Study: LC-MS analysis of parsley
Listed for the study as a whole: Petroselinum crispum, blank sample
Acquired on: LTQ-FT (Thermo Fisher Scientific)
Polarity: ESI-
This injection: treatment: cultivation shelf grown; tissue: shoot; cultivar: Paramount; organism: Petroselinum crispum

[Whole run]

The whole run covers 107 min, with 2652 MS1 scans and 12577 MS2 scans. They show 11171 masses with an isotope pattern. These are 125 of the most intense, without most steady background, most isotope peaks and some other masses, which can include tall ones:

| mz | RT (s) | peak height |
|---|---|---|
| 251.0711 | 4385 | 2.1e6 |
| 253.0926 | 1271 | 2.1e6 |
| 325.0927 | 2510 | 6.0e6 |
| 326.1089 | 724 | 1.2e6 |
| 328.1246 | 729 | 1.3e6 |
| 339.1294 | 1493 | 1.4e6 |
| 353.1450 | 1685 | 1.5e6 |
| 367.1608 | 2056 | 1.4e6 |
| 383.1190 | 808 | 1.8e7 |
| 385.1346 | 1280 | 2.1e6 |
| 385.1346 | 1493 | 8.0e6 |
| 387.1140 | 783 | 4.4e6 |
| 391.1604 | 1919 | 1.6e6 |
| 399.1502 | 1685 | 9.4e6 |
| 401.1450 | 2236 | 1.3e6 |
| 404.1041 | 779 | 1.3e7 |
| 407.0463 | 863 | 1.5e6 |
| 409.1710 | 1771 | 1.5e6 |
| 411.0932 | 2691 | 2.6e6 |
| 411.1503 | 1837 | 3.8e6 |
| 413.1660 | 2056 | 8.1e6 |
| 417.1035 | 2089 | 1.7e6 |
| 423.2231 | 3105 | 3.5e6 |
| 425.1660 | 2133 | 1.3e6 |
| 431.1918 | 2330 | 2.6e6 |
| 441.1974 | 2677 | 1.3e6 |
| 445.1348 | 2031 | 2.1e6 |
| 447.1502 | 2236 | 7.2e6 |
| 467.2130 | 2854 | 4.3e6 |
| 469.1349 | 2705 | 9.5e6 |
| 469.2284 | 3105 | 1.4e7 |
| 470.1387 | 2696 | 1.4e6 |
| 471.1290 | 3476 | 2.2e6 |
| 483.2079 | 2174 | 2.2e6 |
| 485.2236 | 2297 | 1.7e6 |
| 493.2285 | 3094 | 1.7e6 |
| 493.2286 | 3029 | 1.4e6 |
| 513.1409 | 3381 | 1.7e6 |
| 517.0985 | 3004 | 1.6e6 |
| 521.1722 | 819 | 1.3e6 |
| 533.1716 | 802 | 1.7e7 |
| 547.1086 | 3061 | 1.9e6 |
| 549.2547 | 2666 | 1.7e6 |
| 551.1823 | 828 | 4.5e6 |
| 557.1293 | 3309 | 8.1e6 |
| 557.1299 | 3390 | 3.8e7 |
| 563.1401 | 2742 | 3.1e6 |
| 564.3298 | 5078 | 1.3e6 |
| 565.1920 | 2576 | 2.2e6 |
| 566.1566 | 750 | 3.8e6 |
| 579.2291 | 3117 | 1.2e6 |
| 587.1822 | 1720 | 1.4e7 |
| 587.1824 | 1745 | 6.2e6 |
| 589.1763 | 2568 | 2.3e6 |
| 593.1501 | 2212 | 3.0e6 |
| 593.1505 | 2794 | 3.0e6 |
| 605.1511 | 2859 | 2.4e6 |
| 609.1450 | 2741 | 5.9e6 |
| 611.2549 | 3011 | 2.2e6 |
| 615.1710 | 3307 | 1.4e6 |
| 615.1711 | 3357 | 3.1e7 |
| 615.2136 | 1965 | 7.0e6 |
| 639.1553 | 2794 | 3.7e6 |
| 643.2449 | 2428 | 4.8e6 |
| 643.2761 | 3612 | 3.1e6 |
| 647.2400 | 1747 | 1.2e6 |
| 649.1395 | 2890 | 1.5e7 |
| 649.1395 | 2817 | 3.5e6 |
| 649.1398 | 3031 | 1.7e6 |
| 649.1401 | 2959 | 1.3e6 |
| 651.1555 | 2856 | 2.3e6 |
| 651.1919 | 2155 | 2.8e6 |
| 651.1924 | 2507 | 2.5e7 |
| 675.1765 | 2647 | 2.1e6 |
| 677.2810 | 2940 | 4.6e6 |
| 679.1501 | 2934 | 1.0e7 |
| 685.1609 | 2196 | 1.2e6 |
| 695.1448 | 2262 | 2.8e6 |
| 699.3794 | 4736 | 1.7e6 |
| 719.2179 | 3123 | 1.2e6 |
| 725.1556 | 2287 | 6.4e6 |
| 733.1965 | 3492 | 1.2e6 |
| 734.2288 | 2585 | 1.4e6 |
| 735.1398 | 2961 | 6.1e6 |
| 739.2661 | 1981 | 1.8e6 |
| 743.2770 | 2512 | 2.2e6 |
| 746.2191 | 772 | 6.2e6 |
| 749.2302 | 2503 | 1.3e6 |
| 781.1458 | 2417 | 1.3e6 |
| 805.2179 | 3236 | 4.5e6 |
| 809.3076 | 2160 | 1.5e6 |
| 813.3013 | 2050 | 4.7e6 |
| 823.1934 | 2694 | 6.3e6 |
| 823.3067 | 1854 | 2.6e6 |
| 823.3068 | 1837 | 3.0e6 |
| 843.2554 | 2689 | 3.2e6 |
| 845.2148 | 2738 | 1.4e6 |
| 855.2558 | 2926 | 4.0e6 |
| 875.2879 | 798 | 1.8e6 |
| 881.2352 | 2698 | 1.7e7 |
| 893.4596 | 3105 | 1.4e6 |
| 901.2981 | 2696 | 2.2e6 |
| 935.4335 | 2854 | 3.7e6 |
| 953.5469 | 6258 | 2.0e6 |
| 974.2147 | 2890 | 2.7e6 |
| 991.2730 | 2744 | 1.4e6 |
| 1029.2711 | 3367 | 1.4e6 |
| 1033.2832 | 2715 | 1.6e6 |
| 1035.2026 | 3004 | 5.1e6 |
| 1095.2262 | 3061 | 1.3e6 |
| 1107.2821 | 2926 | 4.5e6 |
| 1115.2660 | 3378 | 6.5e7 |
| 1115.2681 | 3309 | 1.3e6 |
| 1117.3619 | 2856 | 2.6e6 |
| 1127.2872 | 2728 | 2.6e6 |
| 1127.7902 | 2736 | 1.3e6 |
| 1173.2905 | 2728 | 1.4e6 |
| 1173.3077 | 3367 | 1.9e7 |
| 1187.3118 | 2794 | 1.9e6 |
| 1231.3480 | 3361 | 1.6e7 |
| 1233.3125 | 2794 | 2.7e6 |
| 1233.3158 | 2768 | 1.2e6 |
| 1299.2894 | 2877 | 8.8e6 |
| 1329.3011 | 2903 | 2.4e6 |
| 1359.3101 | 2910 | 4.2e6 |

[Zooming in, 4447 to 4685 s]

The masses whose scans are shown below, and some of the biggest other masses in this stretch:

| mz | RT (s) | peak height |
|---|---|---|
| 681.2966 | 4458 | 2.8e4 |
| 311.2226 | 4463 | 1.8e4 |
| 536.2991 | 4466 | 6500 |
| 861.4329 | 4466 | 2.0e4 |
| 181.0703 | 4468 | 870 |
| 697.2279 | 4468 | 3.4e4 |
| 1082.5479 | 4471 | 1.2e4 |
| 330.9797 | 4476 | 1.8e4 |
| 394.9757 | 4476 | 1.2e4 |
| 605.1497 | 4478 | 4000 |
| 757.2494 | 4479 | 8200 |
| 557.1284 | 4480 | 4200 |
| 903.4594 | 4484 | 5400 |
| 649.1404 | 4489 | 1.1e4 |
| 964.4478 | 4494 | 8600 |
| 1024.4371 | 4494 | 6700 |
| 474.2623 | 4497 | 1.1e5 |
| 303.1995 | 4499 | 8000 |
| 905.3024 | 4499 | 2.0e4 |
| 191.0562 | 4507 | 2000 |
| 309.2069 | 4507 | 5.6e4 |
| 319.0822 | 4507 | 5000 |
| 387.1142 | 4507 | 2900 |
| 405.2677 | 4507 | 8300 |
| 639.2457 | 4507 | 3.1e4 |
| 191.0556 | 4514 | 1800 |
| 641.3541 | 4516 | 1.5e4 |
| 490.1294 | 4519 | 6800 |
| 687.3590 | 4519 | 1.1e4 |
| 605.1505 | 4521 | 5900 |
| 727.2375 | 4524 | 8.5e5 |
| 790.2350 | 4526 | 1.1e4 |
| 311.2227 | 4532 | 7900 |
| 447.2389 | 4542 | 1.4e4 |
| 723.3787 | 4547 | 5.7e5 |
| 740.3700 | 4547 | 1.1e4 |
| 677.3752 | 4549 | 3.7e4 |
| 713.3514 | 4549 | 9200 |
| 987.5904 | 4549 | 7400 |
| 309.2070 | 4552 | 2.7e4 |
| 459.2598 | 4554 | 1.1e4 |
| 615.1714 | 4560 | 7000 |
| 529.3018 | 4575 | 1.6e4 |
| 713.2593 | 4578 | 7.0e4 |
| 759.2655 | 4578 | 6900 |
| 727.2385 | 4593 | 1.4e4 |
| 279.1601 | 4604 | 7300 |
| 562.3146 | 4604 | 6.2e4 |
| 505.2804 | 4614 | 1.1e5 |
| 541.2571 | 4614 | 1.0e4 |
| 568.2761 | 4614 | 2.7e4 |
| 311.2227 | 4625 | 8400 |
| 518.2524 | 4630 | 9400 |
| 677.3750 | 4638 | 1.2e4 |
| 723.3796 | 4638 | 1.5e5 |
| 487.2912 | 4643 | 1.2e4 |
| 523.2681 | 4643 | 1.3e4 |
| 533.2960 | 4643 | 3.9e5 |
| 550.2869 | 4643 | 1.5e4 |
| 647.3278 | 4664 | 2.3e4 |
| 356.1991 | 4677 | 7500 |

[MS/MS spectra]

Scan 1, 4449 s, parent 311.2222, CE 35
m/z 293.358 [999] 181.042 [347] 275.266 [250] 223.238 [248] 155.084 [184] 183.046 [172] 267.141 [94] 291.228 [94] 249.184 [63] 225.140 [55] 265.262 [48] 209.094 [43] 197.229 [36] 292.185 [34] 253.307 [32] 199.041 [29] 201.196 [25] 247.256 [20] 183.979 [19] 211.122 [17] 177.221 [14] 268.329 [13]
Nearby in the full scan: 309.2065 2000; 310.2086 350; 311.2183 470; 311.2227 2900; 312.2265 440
Best ion formula, uncertain: C18H31O4-. Some main peaks are unassigned, so the spectrum may be mixed.

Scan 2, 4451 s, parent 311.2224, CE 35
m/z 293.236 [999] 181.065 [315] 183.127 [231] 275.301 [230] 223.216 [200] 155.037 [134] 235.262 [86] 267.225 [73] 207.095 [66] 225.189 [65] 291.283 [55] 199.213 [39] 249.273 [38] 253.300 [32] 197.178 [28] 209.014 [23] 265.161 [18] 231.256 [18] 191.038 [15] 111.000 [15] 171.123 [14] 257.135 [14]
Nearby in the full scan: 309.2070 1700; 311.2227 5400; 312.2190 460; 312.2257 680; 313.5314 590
Best ion formula, uncertain: C18H31O4-. Some main peaks are unassigned, so the spectrum may be mixed.

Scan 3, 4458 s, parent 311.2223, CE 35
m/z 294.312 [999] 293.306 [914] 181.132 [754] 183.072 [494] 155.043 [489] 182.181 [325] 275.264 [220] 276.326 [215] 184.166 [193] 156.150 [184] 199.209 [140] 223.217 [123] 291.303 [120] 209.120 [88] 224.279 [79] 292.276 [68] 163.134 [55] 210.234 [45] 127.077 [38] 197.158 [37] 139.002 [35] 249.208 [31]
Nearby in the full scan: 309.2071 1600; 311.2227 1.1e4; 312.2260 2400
Best ion formula, uncertain: C18H31O4-. Some main peaks are unassigned, so the spectrum may be mixed.

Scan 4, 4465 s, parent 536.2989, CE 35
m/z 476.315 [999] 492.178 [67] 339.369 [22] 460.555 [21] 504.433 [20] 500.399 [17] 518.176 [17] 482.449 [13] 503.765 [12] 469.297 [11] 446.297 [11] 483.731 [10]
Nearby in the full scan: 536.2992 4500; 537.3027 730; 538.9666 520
Tentative formulas, best first: C25H47NO9P- 0.65. The first would be C25H48NO9P as [M-H]-. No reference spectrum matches.

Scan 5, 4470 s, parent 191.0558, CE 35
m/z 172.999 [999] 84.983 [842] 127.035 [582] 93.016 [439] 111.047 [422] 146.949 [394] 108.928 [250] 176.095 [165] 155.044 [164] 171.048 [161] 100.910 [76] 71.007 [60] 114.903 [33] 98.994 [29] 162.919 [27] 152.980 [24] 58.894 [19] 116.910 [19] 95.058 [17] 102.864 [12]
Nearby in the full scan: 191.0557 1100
Best ion formula, uncertain: C7H11O6-. Some main peaks are unassigned, so the spectrum may be mixed.

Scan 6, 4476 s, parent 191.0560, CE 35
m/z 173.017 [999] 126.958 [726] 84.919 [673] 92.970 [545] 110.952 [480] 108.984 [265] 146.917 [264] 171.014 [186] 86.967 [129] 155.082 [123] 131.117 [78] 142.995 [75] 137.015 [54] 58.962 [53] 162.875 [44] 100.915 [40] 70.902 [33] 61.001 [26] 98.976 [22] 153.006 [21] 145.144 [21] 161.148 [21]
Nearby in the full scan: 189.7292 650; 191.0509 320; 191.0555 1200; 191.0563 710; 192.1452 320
Best ion formula, uncertain: C7H11O6-. Some main peaks are unassigned, so the spectrum may be mixed.

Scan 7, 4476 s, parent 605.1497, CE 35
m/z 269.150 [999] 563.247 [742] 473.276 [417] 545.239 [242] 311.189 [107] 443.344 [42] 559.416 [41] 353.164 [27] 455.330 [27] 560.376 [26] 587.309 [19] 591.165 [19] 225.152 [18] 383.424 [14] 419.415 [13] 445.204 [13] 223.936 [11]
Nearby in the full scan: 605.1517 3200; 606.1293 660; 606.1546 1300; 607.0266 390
Best ion formula, uncertain: C28H29O15-. A better scan would help confirm this. Some main peaks are unassigned, so the spectrum may be mixed.

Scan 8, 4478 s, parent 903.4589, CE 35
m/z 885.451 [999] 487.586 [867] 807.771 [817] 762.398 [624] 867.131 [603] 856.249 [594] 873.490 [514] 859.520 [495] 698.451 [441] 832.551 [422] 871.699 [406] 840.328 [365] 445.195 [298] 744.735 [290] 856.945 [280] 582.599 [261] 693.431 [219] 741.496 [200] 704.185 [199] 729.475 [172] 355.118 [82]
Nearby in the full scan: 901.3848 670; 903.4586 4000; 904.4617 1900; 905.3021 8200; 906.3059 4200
Precursor loses H2O to 885.451. Best ion formula, uncertain: C44H71O19-. Some main peaks are unassigned, so the spectrum may be mixed.

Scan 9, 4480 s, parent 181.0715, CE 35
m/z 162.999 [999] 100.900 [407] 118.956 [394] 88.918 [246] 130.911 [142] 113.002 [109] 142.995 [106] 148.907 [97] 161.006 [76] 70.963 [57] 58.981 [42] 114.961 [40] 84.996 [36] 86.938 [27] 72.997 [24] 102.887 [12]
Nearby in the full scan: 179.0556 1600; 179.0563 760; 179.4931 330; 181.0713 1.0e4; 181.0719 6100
Best ion formula, uncertain: C6H13O6-. Some main peaks are unassigned, so the spectrum may be mixed.

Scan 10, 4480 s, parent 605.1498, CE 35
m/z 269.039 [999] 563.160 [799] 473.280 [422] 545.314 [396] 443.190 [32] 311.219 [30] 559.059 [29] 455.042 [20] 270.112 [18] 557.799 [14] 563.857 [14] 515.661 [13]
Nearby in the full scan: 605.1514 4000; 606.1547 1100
Best ion formula, uncertain: C28H29O15-. Some main peaks are unassigned, so the spectrum may be mixed.

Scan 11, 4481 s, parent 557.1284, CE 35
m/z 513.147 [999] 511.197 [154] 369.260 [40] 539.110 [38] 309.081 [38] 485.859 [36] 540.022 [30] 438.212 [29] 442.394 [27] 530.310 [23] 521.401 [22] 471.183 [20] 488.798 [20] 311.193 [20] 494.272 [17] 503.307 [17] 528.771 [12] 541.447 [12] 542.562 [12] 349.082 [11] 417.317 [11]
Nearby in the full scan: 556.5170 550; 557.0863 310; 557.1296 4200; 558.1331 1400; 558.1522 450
Tentative formulas, best first: C31H27O6P2- 0.13. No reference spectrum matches.

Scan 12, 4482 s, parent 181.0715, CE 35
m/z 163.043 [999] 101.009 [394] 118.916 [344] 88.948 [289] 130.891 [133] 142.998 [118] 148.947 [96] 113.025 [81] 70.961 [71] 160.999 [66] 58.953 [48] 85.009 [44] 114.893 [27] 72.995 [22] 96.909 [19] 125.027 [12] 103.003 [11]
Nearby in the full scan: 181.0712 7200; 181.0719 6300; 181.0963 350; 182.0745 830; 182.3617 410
Best ion formula, uncertain: C6H13O6-. Some main peaks are unassigned, so the spectrum may be mixed. The spectrum may be mixed.

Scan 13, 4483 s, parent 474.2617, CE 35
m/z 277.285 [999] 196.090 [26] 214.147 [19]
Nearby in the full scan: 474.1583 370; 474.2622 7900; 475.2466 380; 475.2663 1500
Best ion formula, uncertain: C23H41NO7P-. A better scan would help confirm this.

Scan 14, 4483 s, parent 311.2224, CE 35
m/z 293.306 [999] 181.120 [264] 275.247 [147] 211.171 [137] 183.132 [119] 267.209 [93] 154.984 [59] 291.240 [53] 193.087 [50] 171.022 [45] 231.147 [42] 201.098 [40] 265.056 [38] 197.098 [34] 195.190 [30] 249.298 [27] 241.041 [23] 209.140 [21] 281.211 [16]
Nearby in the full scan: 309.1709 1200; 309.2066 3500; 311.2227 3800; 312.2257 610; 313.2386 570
Best ion formula, uncertain: C18H31O4-. Some main peaks are unassigned, so the spectrum may be mixed.

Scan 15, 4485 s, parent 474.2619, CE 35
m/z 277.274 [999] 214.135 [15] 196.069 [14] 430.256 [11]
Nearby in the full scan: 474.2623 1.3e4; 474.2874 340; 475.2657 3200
Best ion formula, uncertain: C23H41NO7P-. A better scan would help confirm this.

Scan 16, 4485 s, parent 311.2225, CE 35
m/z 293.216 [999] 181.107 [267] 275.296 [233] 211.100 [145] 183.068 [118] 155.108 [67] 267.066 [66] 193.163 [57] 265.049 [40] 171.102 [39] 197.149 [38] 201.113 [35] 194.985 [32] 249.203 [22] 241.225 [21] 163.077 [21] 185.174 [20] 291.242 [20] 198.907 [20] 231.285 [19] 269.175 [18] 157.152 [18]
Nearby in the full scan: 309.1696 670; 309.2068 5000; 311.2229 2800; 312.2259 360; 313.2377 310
Ion C18H31O4-, likely [M-H]- of C18H32O4; structure open.

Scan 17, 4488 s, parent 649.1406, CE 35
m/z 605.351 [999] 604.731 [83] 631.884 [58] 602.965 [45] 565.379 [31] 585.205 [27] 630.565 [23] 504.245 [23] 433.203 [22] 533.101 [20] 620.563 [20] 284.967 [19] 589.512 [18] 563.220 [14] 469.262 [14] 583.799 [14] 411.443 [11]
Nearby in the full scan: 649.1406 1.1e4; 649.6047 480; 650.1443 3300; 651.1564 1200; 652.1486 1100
Best ion formula, uncertain: C29H29O17-. A better scan would help confirm this. Some main peaks are unassigned, so the spectrum may be mixed.

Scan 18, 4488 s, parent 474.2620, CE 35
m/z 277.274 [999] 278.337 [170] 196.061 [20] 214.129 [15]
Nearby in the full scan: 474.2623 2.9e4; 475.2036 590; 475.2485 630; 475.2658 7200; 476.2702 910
Best ion formula, uncertain: C23H41NO7P-. A better scan would help confirm this.

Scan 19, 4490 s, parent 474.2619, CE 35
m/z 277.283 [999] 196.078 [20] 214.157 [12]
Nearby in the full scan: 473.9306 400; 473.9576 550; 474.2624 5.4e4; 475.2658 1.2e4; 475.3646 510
Best ion formula, uncertain: C23H41NO7P-. A better scan would help confirm this.

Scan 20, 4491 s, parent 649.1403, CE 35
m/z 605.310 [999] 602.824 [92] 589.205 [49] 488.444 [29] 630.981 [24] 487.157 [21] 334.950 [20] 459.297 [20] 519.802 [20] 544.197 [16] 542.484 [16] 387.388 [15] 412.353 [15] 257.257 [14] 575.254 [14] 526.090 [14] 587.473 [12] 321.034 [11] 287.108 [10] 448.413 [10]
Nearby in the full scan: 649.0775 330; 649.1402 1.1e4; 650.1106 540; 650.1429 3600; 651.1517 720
Best ion formula, uncertain: C29H29O17-. A better scan would help confirm this. Some main peaks are unassigned, so the spectrum may be mixed.

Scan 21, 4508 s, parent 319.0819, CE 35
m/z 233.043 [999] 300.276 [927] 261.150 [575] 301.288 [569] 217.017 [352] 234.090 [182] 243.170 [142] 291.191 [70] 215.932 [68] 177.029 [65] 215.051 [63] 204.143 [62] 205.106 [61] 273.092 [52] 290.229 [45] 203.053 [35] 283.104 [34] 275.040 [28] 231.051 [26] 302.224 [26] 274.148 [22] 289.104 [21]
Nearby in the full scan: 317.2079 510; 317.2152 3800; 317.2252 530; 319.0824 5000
Best ion formula, uncertain: C16H15O7-. Some main peaks are unassigned, so the spectrum may be mixed.

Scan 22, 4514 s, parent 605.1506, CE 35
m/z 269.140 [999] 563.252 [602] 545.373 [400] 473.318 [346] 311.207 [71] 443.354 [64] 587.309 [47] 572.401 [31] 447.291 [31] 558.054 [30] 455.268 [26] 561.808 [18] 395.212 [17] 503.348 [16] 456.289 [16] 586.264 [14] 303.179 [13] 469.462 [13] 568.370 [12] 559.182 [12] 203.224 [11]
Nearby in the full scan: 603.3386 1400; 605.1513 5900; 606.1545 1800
Best ion formula, uncertain: C28H29O15-. Some main peaks are unassigned, so the spectrum may be mixed.

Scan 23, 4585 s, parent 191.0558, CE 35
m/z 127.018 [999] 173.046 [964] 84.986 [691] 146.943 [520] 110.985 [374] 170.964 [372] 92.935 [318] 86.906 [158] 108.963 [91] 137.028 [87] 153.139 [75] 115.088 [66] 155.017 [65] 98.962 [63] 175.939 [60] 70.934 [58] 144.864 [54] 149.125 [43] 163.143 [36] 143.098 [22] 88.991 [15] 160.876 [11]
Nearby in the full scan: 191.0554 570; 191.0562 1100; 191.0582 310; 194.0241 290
Precursor loses H2O to 173.046. Ion C7H11O6-, likely [M-H]- of C7H12O6; structure open. Some main peaks are unassigned, so the spectrum may be mixed.

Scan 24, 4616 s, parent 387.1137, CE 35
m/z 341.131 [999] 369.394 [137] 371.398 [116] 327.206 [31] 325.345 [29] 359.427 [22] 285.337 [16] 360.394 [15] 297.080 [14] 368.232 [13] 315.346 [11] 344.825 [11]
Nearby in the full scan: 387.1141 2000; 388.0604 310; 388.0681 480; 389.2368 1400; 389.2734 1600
Tentative formulas, best first: C16H24N2O5PS- 0.11. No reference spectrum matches.

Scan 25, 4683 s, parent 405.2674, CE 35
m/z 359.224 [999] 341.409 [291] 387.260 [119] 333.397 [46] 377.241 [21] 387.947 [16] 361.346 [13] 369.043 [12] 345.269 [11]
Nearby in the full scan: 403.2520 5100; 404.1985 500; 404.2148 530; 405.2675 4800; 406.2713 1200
Tentative formulas, best first: C23H38N2O2P- 0.14. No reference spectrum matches.

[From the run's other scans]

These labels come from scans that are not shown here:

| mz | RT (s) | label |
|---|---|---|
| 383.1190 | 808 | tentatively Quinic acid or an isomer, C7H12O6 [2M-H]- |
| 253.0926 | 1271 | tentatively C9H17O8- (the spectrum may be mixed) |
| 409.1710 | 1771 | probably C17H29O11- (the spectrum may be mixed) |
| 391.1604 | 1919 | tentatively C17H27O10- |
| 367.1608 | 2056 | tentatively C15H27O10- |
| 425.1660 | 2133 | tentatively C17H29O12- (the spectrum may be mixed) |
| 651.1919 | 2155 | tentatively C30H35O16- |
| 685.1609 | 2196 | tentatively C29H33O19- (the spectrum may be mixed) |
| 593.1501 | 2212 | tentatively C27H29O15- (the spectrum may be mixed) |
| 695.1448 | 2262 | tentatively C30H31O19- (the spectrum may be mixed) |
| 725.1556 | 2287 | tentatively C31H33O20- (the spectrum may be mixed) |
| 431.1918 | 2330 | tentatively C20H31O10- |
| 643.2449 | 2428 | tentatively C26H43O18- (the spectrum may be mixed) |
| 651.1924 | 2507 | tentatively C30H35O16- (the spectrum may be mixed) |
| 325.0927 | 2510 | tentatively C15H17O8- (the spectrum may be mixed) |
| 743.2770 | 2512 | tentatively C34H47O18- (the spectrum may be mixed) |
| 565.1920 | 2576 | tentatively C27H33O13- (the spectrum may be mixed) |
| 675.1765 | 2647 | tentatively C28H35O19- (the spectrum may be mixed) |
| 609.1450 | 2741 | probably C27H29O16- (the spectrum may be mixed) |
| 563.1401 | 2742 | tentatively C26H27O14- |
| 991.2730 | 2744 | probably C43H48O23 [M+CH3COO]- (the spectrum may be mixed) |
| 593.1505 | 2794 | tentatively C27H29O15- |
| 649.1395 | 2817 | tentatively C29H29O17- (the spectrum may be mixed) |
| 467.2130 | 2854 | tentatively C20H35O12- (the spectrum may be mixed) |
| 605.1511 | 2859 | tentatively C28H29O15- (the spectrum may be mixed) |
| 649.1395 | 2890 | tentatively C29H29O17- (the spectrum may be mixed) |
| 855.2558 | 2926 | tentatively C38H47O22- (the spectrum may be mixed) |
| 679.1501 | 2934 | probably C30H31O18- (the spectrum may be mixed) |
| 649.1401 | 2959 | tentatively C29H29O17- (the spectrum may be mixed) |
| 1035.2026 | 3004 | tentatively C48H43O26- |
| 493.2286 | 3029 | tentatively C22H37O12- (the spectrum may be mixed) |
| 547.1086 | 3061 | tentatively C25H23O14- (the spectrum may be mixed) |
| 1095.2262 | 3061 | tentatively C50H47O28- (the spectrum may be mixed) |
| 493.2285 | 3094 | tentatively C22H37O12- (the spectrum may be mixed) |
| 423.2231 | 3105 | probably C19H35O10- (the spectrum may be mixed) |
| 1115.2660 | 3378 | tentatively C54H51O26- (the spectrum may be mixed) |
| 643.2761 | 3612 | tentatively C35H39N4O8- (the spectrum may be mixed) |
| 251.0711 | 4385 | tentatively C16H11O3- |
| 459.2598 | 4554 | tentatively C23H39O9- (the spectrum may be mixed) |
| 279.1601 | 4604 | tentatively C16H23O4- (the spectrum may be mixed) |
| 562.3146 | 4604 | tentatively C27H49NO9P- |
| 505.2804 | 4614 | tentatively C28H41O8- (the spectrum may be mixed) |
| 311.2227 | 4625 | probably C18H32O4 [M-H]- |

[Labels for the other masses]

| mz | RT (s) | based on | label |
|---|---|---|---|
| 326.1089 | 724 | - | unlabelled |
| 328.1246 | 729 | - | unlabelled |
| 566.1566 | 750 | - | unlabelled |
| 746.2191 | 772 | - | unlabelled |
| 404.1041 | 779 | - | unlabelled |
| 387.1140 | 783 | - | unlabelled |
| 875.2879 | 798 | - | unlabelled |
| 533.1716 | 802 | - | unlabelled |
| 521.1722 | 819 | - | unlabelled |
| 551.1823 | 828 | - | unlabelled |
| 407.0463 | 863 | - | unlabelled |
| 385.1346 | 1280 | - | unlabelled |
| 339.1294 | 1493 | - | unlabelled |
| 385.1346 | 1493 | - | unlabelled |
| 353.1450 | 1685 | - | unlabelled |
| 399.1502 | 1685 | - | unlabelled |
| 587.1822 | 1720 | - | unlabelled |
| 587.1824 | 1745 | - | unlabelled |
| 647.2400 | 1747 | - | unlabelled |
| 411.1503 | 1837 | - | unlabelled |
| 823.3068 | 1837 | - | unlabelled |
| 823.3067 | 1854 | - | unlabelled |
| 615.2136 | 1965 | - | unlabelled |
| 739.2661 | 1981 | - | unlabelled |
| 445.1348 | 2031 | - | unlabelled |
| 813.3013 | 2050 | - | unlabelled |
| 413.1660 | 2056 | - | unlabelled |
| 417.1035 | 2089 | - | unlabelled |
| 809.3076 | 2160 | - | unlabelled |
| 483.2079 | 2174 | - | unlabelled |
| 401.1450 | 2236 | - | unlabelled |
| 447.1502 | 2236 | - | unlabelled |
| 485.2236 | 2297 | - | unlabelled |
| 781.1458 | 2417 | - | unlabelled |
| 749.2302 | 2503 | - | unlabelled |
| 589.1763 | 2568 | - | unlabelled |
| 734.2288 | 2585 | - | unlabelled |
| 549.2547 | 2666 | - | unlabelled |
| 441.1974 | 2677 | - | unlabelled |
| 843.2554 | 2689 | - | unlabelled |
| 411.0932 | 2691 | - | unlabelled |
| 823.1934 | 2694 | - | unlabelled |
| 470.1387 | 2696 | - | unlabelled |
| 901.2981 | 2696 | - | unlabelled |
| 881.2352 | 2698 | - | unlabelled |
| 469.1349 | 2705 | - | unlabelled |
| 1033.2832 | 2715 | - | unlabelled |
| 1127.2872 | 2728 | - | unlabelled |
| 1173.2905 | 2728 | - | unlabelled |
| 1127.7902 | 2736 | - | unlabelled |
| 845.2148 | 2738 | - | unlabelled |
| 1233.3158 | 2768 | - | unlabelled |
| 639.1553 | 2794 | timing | probably [M+HCOO]- of the molecule that gives 593.1505 (tentatively C27H30O15) |
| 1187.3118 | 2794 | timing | probably [2M-H]- of the molecule that gives 593.1505 (tentatively C27H30O15) |
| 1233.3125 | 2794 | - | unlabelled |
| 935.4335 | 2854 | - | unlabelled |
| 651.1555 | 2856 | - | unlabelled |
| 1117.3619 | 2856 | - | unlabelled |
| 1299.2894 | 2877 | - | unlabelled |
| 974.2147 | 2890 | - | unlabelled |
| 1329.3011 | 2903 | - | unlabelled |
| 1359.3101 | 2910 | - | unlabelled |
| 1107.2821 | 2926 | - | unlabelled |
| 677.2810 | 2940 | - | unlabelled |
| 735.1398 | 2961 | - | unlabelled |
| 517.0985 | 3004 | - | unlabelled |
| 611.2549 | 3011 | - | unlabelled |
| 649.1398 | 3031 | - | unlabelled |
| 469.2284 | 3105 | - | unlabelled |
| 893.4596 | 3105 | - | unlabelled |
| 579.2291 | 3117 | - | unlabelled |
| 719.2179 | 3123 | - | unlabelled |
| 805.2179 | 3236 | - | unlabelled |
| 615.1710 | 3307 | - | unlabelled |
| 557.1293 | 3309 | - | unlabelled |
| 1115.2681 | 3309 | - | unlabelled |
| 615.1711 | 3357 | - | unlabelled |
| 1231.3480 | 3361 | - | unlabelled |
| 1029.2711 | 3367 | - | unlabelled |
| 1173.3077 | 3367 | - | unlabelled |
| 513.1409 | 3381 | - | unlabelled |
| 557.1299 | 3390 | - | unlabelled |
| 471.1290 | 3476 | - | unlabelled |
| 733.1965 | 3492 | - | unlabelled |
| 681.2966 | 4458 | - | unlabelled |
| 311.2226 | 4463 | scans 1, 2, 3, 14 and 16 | probably C18H32O4 [M-H]- |
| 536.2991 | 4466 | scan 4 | unlabelled |
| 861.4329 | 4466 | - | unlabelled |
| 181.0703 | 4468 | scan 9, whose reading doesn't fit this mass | unlabelled |
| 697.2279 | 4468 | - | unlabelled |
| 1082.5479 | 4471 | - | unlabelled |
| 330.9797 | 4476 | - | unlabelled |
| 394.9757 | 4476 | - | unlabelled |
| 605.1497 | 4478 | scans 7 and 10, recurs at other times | tentatively C28H29O15- (the spectrum may be mixed) (perhaps background, or a peak's tail) |
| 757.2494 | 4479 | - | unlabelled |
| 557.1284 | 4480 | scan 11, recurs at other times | unlabelled (perhaps background, or a peak's tail) |
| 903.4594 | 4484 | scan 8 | tentatively C44H71O19- (the spectrum may be mixed) |
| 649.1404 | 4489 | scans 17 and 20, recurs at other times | tentatively C29H29O17- (the spectrum may be mixed) (perhaps background, or a peak's tail) |
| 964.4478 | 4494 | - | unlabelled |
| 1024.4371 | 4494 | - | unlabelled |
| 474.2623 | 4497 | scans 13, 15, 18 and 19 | tentatively C23H41NO7P- |
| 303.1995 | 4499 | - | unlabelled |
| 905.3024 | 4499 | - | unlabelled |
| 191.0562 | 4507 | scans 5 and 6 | tentatively C7H11O6- (the spectrum may be mixed) |
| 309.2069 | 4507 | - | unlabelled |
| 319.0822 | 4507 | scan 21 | tentatively C16H15O7- (the spectrum may be mixed) |
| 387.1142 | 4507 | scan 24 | unlabelled |
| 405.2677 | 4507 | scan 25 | unlabelled |
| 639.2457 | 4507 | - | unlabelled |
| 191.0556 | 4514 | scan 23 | probably C7H12O6 [M-H]- (the spectrum may be mixed) |
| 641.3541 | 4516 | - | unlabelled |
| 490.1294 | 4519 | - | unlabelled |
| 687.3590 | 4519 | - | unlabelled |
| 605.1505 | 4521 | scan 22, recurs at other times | tentatively C28H29O15- (the spectrum may be mixed) (perhaps background, or a peak's tail) |
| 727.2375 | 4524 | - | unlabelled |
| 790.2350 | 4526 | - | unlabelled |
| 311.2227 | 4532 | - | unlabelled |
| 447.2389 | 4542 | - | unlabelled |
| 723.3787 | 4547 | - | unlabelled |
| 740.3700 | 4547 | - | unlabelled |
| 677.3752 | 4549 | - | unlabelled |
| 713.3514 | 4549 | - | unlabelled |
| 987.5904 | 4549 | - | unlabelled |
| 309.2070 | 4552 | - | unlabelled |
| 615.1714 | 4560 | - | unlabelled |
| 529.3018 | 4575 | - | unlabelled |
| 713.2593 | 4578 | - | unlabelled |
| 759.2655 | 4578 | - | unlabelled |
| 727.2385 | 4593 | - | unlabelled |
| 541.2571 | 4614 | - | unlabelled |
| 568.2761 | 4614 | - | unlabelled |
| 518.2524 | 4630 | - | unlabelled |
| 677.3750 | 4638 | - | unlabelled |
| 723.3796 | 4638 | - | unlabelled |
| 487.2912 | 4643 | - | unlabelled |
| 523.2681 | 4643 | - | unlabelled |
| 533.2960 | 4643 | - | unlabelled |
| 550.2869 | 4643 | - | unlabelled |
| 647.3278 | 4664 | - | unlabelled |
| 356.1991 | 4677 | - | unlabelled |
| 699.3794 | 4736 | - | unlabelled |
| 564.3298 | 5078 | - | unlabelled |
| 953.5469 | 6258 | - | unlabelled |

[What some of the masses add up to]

- At 2794 s, 3 masses probably come from one molecule, C27H30O15: 593.1505 [M-H]-, 639.1553 [M+HCOO]- and 1187.3118 [2M-H]-.